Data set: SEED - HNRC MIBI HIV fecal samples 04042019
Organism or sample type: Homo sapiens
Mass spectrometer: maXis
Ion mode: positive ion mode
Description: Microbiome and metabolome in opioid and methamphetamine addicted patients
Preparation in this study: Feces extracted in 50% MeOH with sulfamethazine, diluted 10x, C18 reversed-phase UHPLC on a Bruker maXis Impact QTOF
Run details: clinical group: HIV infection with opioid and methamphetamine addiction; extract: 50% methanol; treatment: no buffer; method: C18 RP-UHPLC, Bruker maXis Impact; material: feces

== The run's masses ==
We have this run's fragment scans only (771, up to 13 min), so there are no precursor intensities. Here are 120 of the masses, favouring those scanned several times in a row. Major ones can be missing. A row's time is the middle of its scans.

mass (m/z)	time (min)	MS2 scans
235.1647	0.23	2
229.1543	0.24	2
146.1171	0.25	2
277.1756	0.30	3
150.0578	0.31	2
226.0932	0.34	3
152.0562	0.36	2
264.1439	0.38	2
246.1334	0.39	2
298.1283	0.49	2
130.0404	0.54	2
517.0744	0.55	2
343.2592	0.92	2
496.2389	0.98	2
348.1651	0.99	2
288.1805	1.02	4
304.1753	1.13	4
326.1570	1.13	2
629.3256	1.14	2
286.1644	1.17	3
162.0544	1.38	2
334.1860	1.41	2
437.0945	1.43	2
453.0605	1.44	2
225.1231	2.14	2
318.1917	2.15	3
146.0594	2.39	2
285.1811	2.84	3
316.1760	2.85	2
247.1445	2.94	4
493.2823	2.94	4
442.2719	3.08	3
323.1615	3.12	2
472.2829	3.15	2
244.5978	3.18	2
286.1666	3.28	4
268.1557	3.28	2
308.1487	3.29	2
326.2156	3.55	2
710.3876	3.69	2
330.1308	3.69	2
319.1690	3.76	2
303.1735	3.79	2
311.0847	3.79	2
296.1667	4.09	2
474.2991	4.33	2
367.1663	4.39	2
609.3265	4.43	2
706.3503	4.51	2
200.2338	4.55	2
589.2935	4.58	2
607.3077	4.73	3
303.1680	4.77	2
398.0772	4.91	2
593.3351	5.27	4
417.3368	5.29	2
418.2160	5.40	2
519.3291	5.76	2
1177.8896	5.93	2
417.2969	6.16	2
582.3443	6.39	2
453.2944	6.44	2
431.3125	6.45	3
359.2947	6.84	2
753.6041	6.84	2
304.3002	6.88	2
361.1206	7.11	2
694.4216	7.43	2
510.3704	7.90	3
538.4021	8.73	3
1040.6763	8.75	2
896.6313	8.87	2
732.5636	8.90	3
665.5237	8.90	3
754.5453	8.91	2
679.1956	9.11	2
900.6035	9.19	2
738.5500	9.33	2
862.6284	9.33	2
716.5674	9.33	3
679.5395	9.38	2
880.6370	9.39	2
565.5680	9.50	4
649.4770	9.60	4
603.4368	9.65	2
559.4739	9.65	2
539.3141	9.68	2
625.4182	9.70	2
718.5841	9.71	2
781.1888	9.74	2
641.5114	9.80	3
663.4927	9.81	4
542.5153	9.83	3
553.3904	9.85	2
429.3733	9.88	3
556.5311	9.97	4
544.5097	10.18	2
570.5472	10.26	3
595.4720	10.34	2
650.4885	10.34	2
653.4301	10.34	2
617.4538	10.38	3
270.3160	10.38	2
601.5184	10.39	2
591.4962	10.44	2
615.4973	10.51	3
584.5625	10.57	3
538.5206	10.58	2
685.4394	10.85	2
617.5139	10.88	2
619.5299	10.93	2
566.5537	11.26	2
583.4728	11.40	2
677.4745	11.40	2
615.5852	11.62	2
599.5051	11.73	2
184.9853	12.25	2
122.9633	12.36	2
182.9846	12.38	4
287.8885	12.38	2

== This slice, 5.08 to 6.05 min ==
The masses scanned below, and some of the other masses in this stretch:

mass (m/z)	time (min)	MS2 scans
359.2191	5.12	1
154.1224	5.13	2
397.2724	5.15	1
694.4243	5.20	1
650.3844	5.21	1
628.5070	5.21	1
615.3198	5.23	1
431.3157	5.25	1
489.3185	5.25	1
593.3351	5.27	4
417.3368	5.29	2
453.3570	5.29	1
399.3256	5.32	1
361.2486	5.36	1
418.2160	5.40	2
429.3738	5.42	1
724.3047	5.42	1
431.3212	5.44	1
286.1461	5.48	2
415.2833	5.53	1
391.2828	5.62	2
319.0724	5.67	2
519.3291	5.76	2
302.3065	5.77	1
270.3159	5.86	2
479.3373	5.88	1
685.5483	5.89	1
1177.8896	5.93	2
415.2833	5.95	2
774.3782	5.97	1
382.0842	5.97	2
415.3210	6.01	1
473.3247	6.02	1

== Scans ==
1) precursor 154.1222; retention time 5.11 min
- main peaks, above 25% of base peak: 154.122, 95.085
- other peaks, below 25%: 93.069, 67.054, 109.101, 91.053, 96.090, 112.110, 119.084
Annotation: Neutral formula C9H15NO ([M+H]+); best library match Gabapentin-lactam, SMILES C1CCC2(CC1)CNC(=O)C2.
Peak formulas, by exact mass:
- 154.122: precursor
- 119.084: C9H11+ loss of H2O + NH3
- 112.110: C7H14N+ loss of C2H2O
- 109.101: C8H13+ loss of CH3NO
- 95.085: C7H11+ loss of C2H5NO
- 93.069: C7H9+ loss of C2H7NO
- 91.053: C7H7+
- 67.054: C5H7+ loss of C4H9NO

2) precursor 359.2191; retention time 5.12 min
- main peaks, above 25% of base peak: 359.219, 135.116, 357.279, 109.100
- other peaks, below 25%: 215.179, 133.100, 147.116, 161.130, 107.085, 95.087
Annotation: Composition C20H32NaO4+; not identified further. This scan alone may not settle the call. Confidence 0.91.
Peak formulas, by exact mass:
- 359.219: precursor
- 215.179: C16H23+ loss of C4H9NaO4
- 147.116: C11H15+
- 135.116: C10H15+
- 133.100: C10H13+
- 107.085: C8H11+
- 95.087: C7H11+

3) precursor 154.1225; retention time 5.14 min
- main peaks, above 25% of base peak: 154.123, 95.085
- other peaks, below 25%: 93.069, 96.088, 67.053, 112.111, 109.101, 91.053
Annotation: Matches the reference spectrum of Gabapentin-lactam. Formula C9H15NO, ion [M+H]+, structure C1CCCC2(C1)CNC(=O)C2. Regioisomers cannot be ruled out by MS2.
Peak formulas, by exact mass:
- 154.123: precursor
- 112.111: C7H14N+ loss of C2H2O
- 109.101: C8H13+ loss of CH3NO
- 95.085: C7H11+ loss of C2H5NO
- 93.069: C7H9+ loss of C2H7NO
- 91.053: C7H7+
- 67.053: C5H7+ loss of C4H9NO

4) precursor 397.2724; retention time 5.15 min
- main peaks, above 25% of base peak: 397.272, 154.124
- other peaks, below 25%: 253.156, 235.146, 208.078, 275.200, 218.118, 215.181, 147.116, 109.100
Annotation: Best ion formula, uncertain: C24H38NaO3+. This scan alone may not settle the call. Confidence 0.79.
Peak formulas, by exact mass:
- 397.272: precursor
- 275.200: C18H27O2+ loss of C6H11NaO
- 253.156: C16H22NaO+ loss of C8H16O2
- 215.181: C16H23+ loss of C8H15NaO3
- 147.116: C11H15+
- 109.100: C8H13+

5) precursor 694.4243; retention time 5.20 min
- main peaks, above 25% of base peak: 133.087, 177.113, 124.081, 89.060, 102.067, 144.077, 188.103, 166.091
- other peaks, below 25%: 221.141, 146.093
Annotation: Small ions: 89.060 C4H9O2+. Often a marker: 89.060 (polyethylene glycol unit); isomers are possible.

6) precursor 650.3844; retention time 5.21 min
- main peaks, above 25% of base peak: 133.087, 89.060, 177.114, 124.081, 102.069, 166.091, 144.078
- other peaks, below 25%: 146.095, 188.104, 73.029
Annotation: Small ions: 89.060 C4H9O2+, 73.029 C3H5O2+. Often a marker: 89.060 (polyethylene glycol unit); isomers are possible.

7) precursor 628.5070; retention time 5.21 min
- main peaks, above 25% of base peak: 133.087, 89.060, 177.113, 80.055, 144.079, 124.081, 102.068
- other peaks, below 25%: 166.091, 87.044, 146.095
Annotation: Small ions: 89.060 C4H9O2+, 87.044 C4H7O2+. Often a marker: 89.060 (polyethylene glycol unit); isomers are possible.

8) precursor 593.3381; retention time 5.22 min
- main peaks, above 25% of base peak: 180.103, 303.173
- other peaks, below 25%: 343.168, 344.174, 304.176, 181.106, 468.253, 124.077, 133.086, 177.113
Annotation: [M+H]+ of C33H44N4O6; best candidate, uncertain: Urobilinogen, CCC1=C(C)C(Cc2[nH]c(Cc3[nH]c(CC4NC(=O)C(C)=C4CC)c(C)c3CCC(=O)O)c(CCC(=O)O)c2C)NC1=O. Confidence 0.64.
Candidates for C33H44N4O6 [M+H]+, with the chance of each:
- Urobilinogen, CCC1=C(C)C(Cc2[nH]c(Cc3[nH]c(CC4NC(=O)C(C)=C4CC)c(C)c3CCC(=O)O)c(CCC(=O)O)c2C)NC1=O: 0.64
- CCC1=C(C)C(Cc2[nH]c(Cc3[nH]c(CC4NC(=O)C(CC)=C4C)c(C)c3CCC(=O)O)c(CCC(=O)O)c2C)NC1=O: 0.06
- not listed: 0.30
Peak formulas, by exact mass:
- 468.253: C31H34NO3+
- 344.174: C22H22N3O+
- 343.168: C24H23O2+
- 303.173: C22H23O+
- 180.103: C10H14NO2+
- 124.077: C7H10NO+

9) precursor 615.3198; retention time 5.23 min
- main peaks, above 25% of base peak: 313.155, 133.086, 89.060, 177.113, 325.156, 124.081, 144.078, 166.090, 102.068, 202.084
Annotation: Comes out with scan 8, and the two masses fit one molecule, C33H44N4O6, as [M+H]+ there and [M+Na]+ here. [M+Na]+ of C33H44N4O6; best candidate, uncertain: Urobilinogen, CCC1=C(C)C(Cc2[nH]c(Cc3[nH]c(CC4NC(=O)C(C)=C4CC)c(C)c3CCC(=O)O)c(CCC(=O)O)c2C)NC1=O. Confidence 0.62. Class: Tetrapyrroles and derivatives. This scan alone may not settle the call.
Candidates for C33H44N4O6 [M+Na]+, with the chance of each:
- Urobilinogen, CCC1=C(C)C(Cc2[nH]c(Cc3[nH]c(CC4NC(=O)C(C)=C4CC)c(C)c3CCC(=O)O)c(CCC(=O)O)c2C)NC1=O: 0.62
- CCC1=C(C)C(Cc2[nH]c(Cc3[nH]c(CC4NC(=O)C(CC)=C4C)c(C)c3CCC(=O)O)c(CCC(=O)O)c2C)NC1=O: 0.06
- not listed: 0.32

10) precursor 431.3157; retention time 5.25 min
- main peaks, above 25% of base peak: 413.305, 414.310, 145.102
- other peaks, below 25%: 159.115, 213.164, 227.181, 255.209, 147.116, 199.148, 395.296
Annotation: Level 2: C27H46O6 | [M+H-2H2O]+ | C12CC(O)C3(C)C(C(C)CCCC(CO)C(=O)O)CCC3C1C(O)CC1CC(O)CCC12C.
Peak formulas, by exact mass:
- 413.305: C27H41O3+ loss of H2O
- 395.296: C27H39O2+ loss of 2 H2O
- 255.209: C19H27+ loss of C8H16O4
- 213.164: C16H21+
- 199.148: C15H19+
- 159.115: C12H15+
- 147.116: C11H15+
- 145.102: C11H13+

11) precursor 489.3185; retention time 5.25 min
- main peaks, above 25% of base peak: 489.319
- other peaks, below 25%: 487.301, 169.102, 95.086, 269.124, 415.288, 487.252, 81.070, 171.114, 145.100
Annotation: Best ion formula, uncertain: C27H46NaO6+. This scan alone may not settle the call.

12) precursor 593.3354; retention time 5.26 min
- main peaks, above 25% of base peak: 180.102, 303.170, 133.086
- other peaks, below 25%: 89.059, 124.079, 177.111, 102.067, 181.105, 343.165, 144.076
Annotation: [M+H]+ of C33H44N4O6; best candidate, uncertain: Urobilinogen, CCC1=C(C)C(Cc2[nH]c(Cc3[nH]c(CC4NC(=O)C(C)=C4CC)c(C)c3CCC(=O)O)c(CCC(=O)O)c2C)NC1=O. Confidence 0.57.
Candidates for C33H44N4O6 [M+H]+, with the chance of each:
- Urobilinogen, CCC1=C(C)C(Cc2[nH]c(Cc3[nH]c(CC4NC(=O)C(C)=C4CC)c(C)c3CCC(=O)O)c(CCC(=O)O)c2C)NC1=O: 0.57
- CCC1=C(C)C(Cc2[nH]c(Cc3[nH]c(CC4NC(=O)C(CC)=C4C)c(C)c3CCC(=O)O)c(CCC(=O)O)c2C)NC1=O: 0.08
- not listed: 0.35
Peak formulas, by exact mass:
- 303.170: C17H23N2O3+
- 180.102: C10H14NO2+
- 144.076: C5H10N3O2+

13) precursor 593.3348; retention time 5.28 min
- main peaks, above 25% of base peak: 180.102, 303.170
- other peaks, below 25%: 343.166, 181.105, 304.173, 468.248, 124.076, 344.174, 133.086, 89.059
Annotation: [M+H]+ of C33H44N4O6; best candidate, uncertain: Urobilinogen, CCC1=C(C)C(Cc2[nH]c(Cc3[nH]c(CC4NC(=O)C(C)=C4CC)c(C)c3CCC(=O)O)c(CCC(=O)O)c2C)NC1=O. Confidence 0.65. Class: Tetrapyrroles and derivatives.
Candidates for C33H44N4O6 [M+H]+, with the chance of each:
- Urobilinogen, CCC1=C(C)C(Cc2[nH]c(Cc3[nH]c(CC4NC(=O)C(C)=C4CC)c(C)c3CCC(=O)O)c(CCC(=O)O)c2C)NC1=O: 0.65
- CCC1=C(C)C(Cc2[nH]c(Cc3[nH]c(CC4NC(=O)C(CC)=C4C)c(C)c3CCC(=O)O)c(CCC(=O)O)c2C)NC1=O: 0.06
- not listed: 0.29
Peak formulas, by exact mass:
- 344.174: C22H22N3O+
- 303.170: C17H23N2O3+
- 180.102: C10H14NO2+
- 124.076: C7H10NO+

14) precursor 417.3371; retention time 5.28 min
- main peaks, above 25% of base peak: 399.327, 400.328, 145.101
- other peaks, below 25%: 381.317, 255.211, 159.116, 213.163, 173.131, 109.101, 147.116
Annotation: Ion C27H45O3+, likely [M+H-2H2O]+ of C27H48O5; structure open. Confidence 0.88.
Candidates for C27H48O5 [M+H-2H2O]+, with the chance of each:
- 5beta-Bufol, CC(CCCC(C)(O)CO)C1CCC2C3C(O)CC4CC(O)CCC4(C)C3CC(O)C12C: 0.09
- Latimerol, CC(CCCC(CO)CO)C1CCC2C3C(O)CC4CC(O)CCC4(C)C3CC(O)C12C: 0.05
- not listed: 0.86
Peak formulas, by exact mass:
- 399.327: C27H43O2+ loss of H2O
- 381.317: C27H41O+ loss of 2 H2O
- 255.211: C19H27+ loss of C8H18O3
- 213.163: C16H21+
- 173.131: C13H17+
- 159.116: C12H15+
- 147.116: C11H15+
- 145.101: C11H13+
- 109.101: C8H13+

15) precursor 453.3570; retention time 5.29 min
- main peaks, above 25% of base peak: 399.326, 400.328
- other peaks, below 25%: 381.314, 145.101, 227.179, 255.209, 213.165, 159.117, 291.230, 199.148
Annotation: Appears at about the same time as scan 14, and together they fit one molecule, C27H48O5, as [M+H-2H2O]+ there and [M+H]+ here. [M+H]+ of C27H48O5; probably Latimerol, CC(CCCC(CO)CO)C1CCC2C3C(O)CC4CC(O)CCC4(C)C3CC(O)C12C or a near isomer. Confidence 0.87. Class: Steroids and steroid derivatives.
Peak formulas, by exact mass:
- 399.326: C27H43O2+ loss of 3 H2O
- 381.314: C27H41O+
- 291.230: C19H31O2+ loss of C8H18O3
- 227.179: C17H23+
- 213.165: C16H21+
- 199.148: C15H19+
- 159.117: C12H15+
- 145.101: C11H13+

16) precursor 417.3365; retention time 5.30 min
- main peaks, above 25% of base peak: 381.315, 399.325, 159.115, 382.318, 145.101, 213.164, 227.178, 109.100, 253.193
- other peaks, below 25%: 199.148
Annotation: Comes out with scan 15, and together they fit one molecule, C27H48O5, as [M+H]+ there and [M+H-2H2O]+ here. That would make the ion C27H45O3+.
Candidates for C27H48O5 [M+H-2H2O]+, with the chance of each:
- CC(CO)CC(O)CC(C)C1CCC2C3C(O)CC4CC(O)CCC4(C)C3CC(O)C12C: 0.06
- Latimerol, CC(CCCC(CO)CO)C1CCC2C3C(O)CC4CC(O)CCC4(C)C3CC(O)C12C: 0.05
- 5beta-Bufol, CC(CCCC(C)(O)CO)C1CCC2C3C(O)CC4CC(O)CCC4(C)C3CC(O)C12C: 0.04
- not listed: 0.85
Peak formulas, by exact mass:
- 399.325: C27H43O2+ loss of H2O
- 381.315: C27H41O+ loss of 2 H2O
- 227.178: C17H23+ loss of C10H22O3
- 213.164: C16H21+
- 199.148: C15H19+
- 159.115: C12H15+
- 145.101: C11H13+
- 109.100: C8H13+

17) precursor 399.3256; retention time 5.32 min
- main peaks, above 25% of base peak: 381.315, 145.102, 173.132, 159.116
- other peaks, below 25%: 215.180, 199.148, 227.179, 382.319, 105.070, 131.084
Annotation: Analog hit: trihydroxycholestanoic acid | CC(CCCC(C)C1CCC2C3C(O)CC4CC(O)CCC4(C)C3CC(O)C12C)C(=O)O | [M+H-2H2O]+ | delta -15.9949 | -O. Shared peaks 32, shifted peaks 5. That gives C27H43O2+. The formula is firmer than the structure.
Peak formulas, by exact mass:
- 381.315: C27H41O+ loss of H2O
- 227.179: C17H23+ loss of C10H20O2
- 215.180: C16H23+ loss of C11H20O2
- 199.148: C15H19+
- 173.132: C13H17+
- 159.116: C12H15+
- 145.102: C11H13+
- 131.084: C10H11+
- 105.070: C8H9+

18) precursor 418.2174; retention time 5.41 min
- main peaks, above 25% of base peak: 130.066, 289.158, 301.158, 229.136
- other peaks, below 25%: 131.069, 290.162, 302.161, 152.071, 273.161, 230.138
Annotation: Ion C25H28N3O3+, likely [M+H]+ of C25H27N3O3; structure open. Confidence 0.88.
Peak formulas, by exact mass:
- 301.158: C22H21O+ loss of C3H7N3O2
- 289.158: C21H21O+ loss of C4H7N3O2
- 152.071: C8H10NO2+
- 130.066: C9H8N+

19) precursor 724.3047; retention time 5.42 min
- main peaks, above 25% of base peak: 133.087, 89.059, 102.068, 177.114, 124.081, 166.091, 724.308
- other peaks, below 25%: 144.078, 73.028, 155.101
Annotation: Small ions: 89.059 C4H9O2+, 73.028 C3H5O2+. Often a marker: 89.059 (polyethylene glycol unit); isomers are possible.

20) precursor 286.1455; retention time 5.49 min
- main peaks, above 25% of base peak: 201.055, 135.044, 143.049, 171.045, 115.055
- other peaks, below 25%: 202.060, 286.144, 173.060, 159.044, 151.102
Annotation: Neutral formula C17H19NO3 ([M+H]+); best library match Piperine, SMILES O=C(C=CC=Cc1ccc2c(c1)OCO2)N1CCCCC1.
Peak formulas, by exact mass:
- 286.144: precursor
- 201.055: C12H9O3+ loss of C5H11N
- 173.060: C11H9O2+ loss of C6H11NO
- 171.045: C11H7O2+ loss of C6H13NO
- 159.044: C10H7O2+ loss of C7H13NO
- 143.049: C10H7O+ loss of C7H13NO2
- 135.044: C8H7O2+ loss of C9H13NO
- 115.055: C9H7+ loss of C8H13NO3

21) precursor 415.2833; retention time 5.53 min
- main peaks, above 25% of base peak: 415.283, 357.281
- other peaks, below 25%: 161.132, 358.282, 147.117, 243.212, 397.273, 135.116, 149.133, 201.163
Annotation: Tentative: ChenoDeoxyCholic acid (C24H40O4, [M+Na]+), CC(CCC(=O)O)C1CCC2C3C(O)CC4CC(O)CCC4(C)C3CCC12C, or a close isomer. Alternative with the same formula: Isodeoxycholic acid (CC(CCC(=O)O)C1CCC2C3C(O)CC4CCCCC4(C)C3CC(O)C12C).
Peak formulas, by exact mass:
- 415.283: precursor
- 397.273: C24H38NaO3+ loss of H2O
- 357.281: C24H37O2+
- 243.212: C18H27+ loss of C6H13NaO4
- 201.163: C15H21+
- 161.132: C12H17+
- 149.133: C11H17+
- 147.117: C11H15+
- 135.116: C10H15+

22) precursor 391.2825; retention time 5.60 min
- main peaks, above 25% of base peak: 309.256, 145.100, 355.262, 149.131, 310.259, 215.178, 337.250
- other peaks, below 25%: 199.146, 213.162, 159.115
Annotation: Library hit: 12-Ketolithocholic acid; C24H38O4; [M+H]+; CC(CCC(=O)O)C1CCC2C3CCC4CC(O)CCC4(C)C3CC(=O)C12C. No standard was run, so an isomer is possible.
Peak formulas, by exact mass:
- 355.262: C24H35O2+ loss of 2 H2O
- 337.250: C24H33O+ loss of 3 H2O
- 309.256: C23H33+
- 215.178: C16H23+ loss of C8H16O4
- 213.162: C16H21+ loss of C8H18O4
- 199.146: C15H19+ loss of C9H20O4
- 159.115: C12H15+
- 149.131: C11H17+
- 145.100: C11H13+

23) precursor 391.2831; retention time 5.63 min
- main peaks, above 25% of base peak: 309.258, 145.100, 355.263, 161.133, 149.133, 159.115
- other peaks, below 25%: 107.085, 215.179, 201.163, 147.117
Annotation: 12-Ketolithocholic acid, C24H38O4, [M+H]+, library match (level 2). SMILES CC12CCC(O)CC1CCC1C2CC(=O)C2(C)C(C(C)CCC(=O)O)CCC12.
Peak formulas, by exact mass:
- 355.263: C24H35O2+ loss of 2 H2O
- 309.258: C23H33+
- 215.179: C16H23+ loss of C8H16O4
- 201.163: C15H21+ loss of C9H18O4
- 161.133: C12H17+
- 159.115: C12H15+
- 149.133: C11H17+
- 147.117: C11H15+
- 145.100: C11H13+
- 107.085: C8H11+

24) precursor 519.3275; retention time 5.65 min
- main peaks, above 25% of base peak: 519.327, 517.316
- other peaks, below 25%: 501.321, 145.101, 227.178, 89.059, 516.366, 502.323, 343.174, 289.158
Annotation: Best ion formula, uncertain: C28H48NaO7+. This scan alone may not settle the call.

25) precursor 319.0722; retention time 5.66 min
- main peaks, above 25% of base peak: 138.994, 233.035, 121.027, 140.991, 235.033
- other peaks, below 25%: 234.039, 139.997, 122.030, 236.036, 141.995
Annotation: Fenofibric acid, C17H15ClO4, [M+H]+, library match (level 2). SMILES C(=O)(O)C(C)(C)Oc1ccc(C(=O)c2ccc(Cl)cc2)cc1.
Peak formulas, by exact mass:
- 233.035: C13H10ClO2+ loss of C4H6O2
- 138.994: C7H4ClO+ loss of C10H12O3
- 121.027: C7H5O2+ loss of C10H11ClO2

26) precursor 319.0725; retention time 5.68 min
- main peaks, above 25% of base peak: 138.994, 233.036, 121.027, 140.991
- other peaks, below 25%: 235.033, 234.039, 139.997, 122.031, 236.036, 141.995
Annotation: Neutral formula C17H15ClO4 ([M+H]+); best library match Fenofibric acid, SMILES CC(C)(Oc1ccc(C(=O)c2ccc(Cl)cc2)cc1)C(=O)O.
Peak formulas, by exact mass:
- 233.036: C13H10ClO2+ loss of C4H6O2
- 138.994: C7H4ClO+ loss of C10H12O3
- 121.027: C7H5O2+ loss of C10H11ClO2

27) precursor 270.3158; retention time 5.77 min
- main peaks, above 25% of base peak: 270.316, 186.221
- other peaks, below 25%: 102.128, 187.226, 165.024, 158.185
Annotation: Composition C18H40N+; not identified further. Confidence 1.00.
Peak formulas, by exact mass:
- 270.316: precursor
- 186.221: C12H28N+ loss of C6H12
- 102.128: C6H16N+ loss of C12H24

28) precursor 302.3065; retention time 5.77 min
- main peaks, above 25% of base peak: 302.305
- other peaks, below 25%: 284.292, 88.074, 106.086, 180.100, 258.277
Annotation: Composition C18H40NO2+; not identified further. Confidence 1.00.
Peak formulas, by exact mass:
- 302.305: precursor
- 284.292: C18H38NO+ loss of H2O
- 258.277: C16H36NO+ loss of C2H4O

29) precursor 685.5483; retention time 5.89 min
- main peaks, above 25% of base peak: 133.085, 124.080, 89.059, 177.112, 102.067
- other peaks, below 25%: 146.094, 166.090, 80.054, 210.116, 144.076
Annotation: Small ions: 89.059 C4H9O2+. Often a marker: 89.059 (polyethylene glycol unit); isomers are possible.

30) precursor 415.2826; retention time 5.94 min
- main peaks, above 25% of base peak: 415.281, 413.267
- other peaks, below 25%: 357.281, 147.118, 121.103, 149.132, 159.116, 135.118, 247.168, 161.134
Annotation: Composition C24H40NaO4+; not identified further.

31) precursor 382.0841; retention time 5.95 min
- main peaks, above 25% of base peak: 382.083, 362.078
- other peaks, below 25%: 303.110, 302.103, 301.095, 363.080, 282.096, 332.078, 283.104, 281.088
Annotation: Neutral formula C17H14F3N3O2S ([M+H]+); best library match celecoxib, SMILES C(F)(F)(F)c1cc(-c2ccc(C)cc2)n(-c2ccc(S(N)(=O)=O)cc2)n1.
Peak formulas, by exact mass:
- 382.083: precursor
- 362.078: C17H14F2N3O2S+ loss of HF
- 303.110: C17H14F3N2+ loss of HNO2S
- 301.095: C17H12F3N2+ loss of H3NO2S

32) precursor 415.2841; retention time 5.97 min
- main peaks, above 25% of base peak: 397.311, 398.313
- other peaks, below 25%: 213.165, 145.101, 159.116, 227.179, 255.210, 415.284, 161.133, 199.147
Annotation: Composition C24H40NaO4+; not identified further. Confidence 1.00. Class: Steroids and steroid derivatives.
Peak formulas, by exact mass:
- 415.284: precursor
- 227.179: C17H23+
- 213.165: C16H21+
- 199.147: C15H19+
- 161.133: C12H17+
- 159.116: C12H15+
- 145.101: C11H13+

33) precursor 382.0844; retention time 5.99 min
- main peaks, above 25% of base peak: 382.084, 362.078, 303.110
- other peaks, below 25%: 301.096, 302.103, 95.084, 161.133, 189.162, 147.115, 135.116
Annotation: [M+H]+ of C17H14F3N3O2S, probably celecoxib, Cc1ccc(-c2cc(C(F)(F)F)nn2-c2ccc(S(N)(=O)=O)cc2)cc1. Confidence 0.84.
Candidates for C17H14F3N3O2S [M+H]+, with the chance of each:
- celecoxib, Cc1ccc(-c2cc(C(F)(F)F)nn2-c2ccc(S(N)(=O)=O)cc2)cc1: 0.84
- Cc1cccc(-c2cc(C(F)(F)F)nn2-c2ccc(S(N)(=O)=O)cc2)c1: 0.03
- not listed: 0.13
Peak formulas, by exact mass:
- 382.084: precursor
- 362.078: C17H14F2N3O2S+ loss of HF
- 303.110: C17H14F3N2+ loss of HNO2S
- 301.096: C17H12F3N2+ loss of H3NO2S
- 147.115: C11H15+
- 95.084: C7H11+

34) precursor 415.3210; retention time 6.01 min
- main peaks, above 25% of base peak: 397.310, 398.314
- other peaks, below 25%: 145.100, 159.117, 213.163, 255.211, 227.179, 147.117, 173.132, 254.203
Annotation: Putatively trihydroxycholestanoic acid (C27H46O5, [M+H-2H2O]+): CC(CCCC(C)C1CCC2C3C(O)CC4CC(O)CCC4(C)C3CC(O)C12C)C(=O)O.
Peak formulas, by exact mass:
- 397.310: C27H41O2+ loss of H2O
- 255.211: C19H27+ loss of C8H16O3
- 227.179: C17H23+ loss of C10H20O3
- 213.163: C16H21+
- 173.132: C13H17+
- 159.117: C12H15+
- 147.117: C11H15+
- 145.100: C11H13+

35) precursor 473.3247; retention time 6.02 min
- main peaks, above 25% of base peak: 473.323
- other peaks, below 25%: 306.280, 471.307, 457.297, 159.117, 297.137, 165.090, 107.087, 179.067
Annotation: Best ion formula, uncertain: C27H46NaO5+. This scan alone may not settle the call.

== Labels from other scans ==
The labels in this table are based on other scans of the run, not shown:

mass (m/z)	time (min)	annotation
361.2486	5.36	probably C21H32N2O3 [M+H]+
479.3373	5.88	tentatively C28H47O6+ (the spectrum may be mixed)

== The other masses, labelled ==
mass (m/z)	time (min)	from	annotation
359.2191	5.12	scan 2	probably C20H32NaO4+
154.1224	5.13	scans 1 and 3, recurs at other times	putatively Gabapentin-lactam, C9H15NO [M+H]+ (perhaps background, or a peak's tail)
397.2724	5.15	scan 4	tentatively C24H38NaO3+
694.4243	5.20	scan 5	not assigned
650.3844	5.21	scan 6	not assigned
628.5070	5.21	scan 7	not assigned
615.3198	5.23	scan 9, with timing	probably [M+Na]+ of the molecule that gives 593.3351 (tentatively Urobilinogen)
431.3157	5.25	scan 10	putatively CC(CCCC(CO)C(=O)O)C1CCC2C3C(O)CC4CC(O)CCC4(C)C3CC(O)C12C, C27H46O6 [M+H-2H2O]+
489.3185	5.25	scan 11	tentatively C27H46NaO6+
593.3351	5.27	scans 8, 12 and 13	tentatively Urobilinogen, C33H44N4O6 [M+H]+
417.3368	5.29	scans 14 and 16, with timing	probably [M+H-2H2O]+ of the molecule that gives 453.3570 (likely Latimerol or an isomer)
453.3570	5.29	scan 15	likely Latimerol or an isomer, C27H48O5 [M+H]+
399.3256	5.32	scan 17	C27H43O2+
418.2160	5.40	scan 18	probably C25H27N3O3 [M+H]+
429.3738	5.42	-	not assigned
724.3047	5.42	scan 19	not assigned
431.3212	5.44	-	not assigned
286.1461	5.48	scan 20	putatively Piperine, C17H19NO3 [M+H]+
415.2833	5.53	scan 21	tentatively ChenoDeoxyCholic acid or an isomer, C24H40O4 [M+Na]+
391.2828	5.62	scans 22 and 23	putatively 12-Ketolithocholic acid, C24H38O4 [M+H]+
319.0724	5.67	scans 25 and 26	putatively Fenofibric acid, C17H15ClO4 [M+H]+
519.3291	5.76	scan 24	tentatively C28H48NaO7+
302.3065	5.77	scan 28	C18H40NO2+
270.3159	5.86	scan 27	C18H40N+
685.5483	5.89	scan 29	not assigned
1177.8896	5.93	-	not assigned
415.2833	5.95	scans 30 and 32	probably C24H40NaO4+
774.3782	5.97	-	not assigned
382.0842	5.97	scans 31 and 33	putatively celecoxib, C17H14F3N3O2S [M+H]+
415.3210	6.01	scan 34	putatively trihydroxycholestanoic acid, C27H46O5 [M+H-2H2O]+
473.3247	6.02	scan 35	tentatively C27H46NaO5+

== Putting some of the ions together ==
- At 5.27 min, 2 masses probably come from one molecule, tentatively Urobilinogen (C33H44N4O6): 593.3351 [M+H]+ and 615.3198 [M+Na]+.
- At 5.29 min, 2 masses probably come from one molecule, likely Latimerol or an isomer (C27H48O5): 453.3570 [M+H]+ and 417.3368 [M+H-2H2O]+.